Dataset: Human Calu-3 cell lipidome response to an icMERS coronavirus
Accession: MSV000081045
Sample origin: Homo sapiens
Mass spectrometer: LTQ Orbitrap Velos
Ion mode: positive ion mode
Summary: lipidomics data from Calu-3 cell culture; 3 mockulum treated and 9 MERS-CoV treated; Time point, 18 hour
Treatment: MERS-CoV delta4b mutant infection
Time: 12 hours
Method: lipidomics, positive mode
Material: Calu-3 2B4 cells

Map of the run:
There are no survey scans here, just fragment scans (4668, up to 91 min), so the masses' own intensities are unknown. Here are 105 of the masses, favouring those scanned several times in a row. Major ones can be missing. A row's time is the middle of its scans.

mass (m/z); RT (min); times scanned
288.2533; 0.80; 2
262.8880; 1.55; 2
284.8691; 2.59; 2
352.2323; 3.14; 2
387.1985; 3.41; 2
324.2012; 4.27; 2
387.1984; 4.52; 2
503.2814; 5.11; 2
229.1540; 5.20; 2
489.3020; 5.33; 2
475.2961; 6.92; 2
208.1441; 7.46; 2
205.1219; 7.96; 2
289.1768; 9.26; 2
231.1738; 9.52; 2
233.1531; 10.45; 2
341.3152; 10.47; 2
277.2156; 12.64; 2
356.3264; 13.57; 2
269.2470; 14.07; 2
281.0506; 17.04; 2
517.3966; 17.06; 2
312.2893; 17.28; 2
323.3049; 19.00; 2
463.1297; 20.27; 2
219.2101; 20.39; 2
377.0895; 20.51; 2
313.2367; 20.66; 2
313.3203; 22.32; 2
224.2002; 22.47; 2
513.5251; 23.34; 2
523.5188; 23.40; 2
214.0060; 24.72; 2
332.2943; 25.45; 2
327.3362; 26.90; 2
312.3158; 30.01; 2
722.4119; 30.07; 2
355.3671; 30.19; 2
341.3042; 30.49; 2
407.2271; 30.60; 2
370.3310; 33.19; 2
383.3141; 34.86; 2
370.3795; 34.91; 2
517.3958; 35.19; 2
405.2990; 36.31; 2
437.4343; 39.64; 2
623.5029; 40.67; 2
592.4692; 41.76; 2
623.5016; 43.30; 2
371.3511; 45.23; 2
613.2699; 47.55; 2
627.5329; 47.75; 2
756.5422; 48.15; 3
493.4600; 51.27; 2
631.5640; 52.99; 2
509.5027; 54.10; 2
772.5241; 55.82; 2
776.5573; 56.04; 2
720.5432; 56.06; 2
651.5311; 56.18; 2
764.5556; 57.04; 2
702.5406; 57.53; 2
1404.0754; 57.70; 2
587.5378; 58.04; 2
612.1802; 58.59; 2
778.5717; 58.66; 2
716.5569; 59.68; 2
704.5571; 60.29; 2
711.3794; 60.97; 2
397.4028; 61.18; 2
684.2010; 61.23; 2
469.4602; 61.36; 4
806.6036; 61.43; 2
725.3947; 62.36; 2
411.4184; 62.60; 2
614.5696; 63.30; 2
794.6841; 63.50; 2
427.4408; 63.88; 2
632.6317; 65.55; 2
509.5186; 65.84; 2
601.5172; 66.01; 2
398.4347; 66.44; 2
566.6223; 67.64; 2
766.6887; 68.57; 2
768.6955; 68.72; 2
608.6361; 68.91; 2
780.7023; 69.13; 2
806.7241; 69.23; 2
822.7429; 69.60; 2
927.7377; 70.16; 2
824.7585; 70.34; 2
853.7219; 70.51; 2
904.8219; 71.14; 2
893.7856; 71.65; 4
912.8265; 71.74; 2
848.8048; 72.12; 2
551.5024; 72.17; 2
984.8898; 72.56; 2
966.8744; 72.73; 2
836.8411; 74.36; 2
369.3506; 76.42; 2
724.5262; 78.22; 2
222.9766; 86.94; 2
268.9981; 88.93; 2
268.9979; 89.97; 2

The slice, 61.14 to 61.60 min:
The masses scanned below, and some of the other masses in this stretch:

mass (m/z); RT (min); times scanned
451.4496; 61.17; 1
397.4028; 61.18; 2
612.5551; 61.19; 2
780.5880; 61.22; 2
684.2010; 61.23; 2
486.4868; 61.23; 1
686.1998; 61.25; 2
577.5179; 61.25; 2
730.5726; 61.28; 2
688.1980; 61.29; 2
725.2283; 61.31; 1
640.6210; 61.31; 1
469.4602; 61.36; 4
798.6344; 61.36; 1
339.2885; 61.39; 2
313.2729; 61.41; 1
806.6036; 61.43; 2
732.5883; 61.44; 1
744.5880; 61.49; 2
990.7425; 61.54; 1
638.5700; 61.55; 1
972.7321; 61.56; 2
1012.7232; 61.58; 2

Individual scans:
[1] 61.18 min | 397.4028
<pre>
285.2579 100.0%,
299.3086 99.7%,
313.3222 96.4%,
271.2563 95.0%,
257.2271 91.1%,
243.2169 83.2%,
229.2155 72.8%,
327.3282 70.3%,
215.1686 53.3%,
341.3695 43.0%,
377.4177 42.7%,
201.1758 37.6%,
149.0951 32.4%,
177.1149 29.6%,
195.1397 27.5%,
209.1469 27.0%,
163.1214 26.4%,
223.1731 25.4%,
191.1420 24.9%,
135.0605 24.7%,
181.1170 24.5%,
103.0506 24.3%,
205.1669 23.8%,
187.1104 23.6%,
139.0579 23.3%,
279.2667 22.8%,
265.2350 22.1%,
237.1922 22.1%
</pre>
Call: Ion formula probably C26H53O2+. Much of the strong signal is not assigned to this ion.

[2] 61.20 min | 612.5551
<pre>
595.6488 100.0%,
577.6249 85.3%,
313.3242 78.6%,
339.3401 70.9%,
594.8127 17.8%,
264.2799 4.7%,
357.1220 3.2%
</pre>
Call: Ion formula probably C37H74NO5+. This scan alone may not settle the call. Much of the strong signal is not assigned to this ion.

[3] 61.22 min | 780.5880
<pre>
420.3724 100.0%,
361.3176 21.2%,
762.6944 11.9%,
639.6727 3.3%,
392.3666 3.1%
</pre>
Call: The ion is C45H83NO7P+. Confidence 0.98. Likely class: Glycerophospholipids. This scan alone may not settle the call.

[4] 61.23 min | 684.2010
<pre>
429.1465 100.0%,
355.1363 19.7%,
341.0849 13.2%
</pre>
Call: Likely siloxane background ion. This scan alone may not settle the call. Confidence 0.93.

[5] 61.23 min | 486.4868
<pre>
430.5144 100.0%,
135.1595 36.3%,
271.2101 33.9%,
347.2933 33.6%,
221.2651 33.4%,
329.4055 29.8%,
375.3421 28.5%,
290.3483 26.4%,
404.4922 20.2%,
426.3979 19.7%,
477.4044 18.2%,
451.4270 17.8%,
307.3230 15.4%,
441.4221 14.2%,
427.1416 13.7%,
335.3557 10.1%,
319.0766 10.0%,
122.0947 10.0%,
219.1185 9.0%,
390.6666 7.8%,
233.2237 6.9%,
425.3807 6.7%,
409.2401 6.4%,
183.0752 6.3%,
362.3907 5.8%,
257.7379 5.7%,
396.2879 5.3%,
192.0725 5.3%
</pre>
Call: Ion formula probably C30H64NO3+. This scan alone may not settle the call. Much of the strong signal is not assigned to this ion.

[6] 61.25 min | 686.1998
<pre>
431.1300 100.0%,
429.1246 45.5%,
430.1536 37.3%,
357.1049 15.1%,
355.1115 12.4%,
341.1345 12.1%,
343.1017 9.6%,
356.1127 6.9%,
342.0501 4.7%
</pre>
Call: Likely siloxane background ion. This scan alone may not settle the call. Confidence 0.93.

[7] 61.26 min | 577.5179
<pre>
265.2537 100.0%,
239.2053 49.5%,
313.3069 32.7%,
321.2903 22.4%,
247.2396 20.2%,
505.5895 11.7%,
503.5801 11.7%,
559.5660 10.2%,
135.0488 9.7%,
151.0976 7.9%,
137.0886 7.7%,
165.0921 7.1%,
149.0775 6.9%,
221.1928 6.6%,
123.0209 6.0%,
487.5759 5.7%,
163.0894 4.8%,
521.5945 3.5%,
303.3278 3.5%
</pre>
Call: Ion formula probably C37H69O4+.

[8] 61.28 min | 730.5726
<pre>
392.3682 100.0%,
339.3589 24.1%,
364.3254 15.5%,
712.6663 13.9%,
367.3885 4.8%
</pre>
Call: Ion formula probably C41H81NO7P+. This scan alone may not settle the call.

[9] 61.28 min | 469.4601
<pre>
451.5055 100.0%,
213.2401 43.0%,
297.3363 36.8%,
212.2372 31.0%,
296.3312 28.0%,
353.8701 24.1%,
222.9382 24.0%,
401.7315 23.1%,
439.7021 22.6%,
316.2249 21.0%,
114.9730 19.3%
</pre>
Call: Ion formula probably C30H61O3+. This scan alone may not settle the call.

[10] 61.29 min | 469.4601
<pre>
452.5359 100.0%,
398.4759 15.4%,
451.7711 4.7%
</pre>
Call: Ion formula probably C30H61O3+. This scan alone may not settle the call. Much of the strong signal is not assigned to this ion.

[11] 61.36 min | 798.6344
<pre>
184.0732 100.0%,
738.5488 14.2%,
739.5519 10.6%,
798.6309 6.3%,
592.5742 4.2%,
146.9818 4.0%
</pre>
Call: Tentatively the lipid PC O-38:3 (C46H88NO7P, [M+H]+). This scan alone may not settle the call. Confidence 0.64.
Peak formulas, by exact mass: 798.6309 C46H89NO7P+ (precursor); 184.0732 C5H15NO4P+

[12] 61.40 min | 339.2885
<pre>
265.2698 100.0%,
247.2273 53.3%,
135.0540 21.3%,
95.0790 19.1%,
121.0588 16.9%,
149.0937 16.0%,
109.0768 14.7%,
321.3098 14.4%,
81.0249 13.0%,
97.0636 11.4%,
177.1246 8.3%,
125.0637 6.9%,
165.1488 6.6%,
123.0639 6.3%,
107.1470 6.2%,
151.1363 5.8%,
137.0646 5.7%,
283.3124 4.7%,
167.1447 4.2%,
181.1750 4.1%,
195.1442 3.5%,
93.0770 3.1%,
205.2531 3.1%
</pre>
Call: The ion is C21H39O3+. This scan alone may not settle the call. Much of the strong signal is not assigned to this ion.

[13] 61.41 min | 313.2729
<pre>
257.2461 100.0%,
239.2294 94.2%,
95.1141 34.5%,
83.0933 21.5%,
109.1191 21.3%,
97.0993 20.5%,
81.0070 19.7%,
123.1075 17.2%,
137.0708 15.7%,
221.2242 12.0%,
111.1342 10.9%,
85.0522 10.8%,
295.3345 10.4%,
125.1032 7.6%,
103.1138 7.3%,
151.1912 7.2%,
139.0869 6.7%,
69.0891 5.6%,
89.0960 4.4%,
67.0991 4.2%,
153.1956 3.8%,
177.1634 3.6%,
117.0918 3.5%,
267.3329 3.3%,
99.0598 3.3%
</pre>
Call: The ion is C19H37O3+. Much of the strong signal is not assigned to this ion.

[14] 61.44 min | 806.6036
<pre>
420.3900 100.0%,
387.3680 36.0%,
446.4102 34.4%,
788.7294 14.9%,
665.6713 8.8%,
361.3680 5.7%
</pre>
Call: The ion is C47H85NO7P+. This scan alone may not settle the call.

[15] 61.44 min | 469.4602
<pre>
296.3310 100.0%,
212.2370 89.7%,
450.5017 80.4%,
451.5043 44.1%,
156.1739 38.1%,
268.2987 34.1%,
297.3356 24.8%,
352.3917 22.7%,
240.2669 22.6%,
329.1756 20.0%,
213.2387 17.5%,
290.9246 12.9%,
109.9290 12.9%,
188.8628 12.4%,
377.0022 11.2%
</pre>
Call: Ion formula probably C30H61O3+. This scan alone may not settle the call.

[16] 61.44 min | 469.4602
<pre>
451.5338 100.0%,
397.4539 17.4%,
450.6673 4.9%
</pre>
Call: Ion formula probably C30H61O3+. This ion alone may not settle the call. Much of the strong signal is not assigned to this ion.

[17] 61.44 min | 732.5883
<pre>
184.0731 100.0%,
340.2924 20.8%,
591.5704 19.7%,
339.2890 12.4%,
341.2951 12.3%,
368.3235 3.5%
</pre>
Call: Ion formula probably C41H83NO7P+. Confidence 0.81. Likely class: Glycerophospholipids.
Peak formulas, by exact mass: 591.5704 C39H75O3+; 339.2890 C21H39O3+; 184.0731 C5H15NO4P+

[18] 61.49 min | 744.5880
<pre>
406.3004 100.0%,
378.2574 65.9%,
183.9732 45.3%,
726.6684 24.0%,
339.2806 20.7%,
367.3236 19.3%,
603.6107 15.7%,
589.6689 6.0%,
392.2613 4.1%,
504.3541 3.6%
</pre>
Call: Ion formula probably C42H83NO7P+.

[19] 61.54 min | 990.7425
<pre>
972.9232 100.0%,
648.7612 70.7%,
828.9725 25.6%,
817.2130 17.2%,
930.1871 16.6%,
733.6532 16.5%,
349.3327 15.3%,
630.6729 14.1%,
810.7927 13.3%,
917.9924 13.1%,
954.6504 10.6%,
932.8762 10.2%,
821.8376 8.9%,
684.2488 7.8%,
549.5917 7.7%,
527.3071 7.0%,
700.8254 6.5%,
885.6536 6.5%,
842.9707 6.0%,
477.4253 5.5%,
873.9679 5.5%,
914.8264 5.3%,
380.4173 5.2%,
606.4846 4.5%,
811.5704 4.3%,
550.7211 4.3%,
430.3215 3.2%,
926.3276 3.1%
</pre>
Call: Ion formula probably C54H104NO14+. This ion alone may not settle the call.

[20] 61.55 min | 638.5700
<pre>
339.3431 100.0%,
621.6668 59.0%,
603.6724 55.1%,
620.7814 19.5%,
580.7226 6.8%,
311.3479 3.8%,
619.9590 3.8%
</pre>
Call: Likely inorganic or metal-containing ion. Confidence 0.80.

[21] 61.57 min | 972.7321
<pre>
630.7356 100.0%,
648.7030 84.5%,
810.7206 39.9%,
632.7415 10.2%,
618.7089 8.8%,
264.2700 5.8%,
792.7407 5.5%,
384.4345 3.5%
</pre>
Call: The ion is C54H102NO13+. Confidence 0.98. Likely class: Sphingolipids. This scan alone may not settle the call.
Peak formulas, by exact mass: 810.7206 C49H96NO7+; 792.7407 C50H98NO5+; 648.7030 C44H90NO+

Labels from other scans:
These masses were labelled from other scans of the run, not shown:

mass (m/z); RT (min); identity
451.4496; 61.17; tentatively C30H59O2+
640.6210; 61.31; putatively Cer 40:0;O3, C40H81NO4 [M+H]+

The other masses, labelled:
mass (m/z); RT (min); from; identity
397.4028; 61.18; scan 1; tentatively C26H53O2+ (the spectrum may be mixed)
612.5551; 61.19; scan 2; tentatively C37H74NO5+ (the spectrum may be mixed)
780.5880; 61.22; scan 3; probably C45H83NO7P+
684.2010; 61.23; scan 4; probably a siloxane background ion
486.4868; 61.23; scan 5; tentatively C30H64NO3+ (the spectrum may be mixed)
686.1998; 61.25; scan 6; probably a siloxane background ion
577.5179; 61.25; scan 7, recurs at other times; tentatively C37H69O4+ (perhaps background, or a peak's tail)
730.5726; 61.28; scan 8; tentatively C41H81NO7P+
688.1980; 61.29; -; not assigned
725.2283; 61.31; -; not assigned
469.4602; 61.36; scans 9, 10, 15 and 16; tentatively C30H61O3+
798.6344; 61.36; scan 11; tentatively PC O-38:3, C46H88NO7P [M+H]+
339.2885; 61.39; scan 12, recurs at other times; probably C21H39O3+ (the spectrum may be mixed) (perhaps background, or a peak's tail)
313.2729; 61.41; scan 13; probably C19H37O3+ (the spectrum may be mixed)
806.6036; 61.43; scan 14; probably C47H85NO7P+
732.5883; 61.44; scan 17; tentatively C41H83NO7P+
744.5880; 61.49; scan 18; tentatively C42H83NO7P+
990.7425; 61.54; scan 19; tentatively C54H104NO14+
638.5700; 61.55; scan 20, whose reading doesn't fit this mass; not assigned
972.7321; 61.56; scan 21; probably C54H102NO13+
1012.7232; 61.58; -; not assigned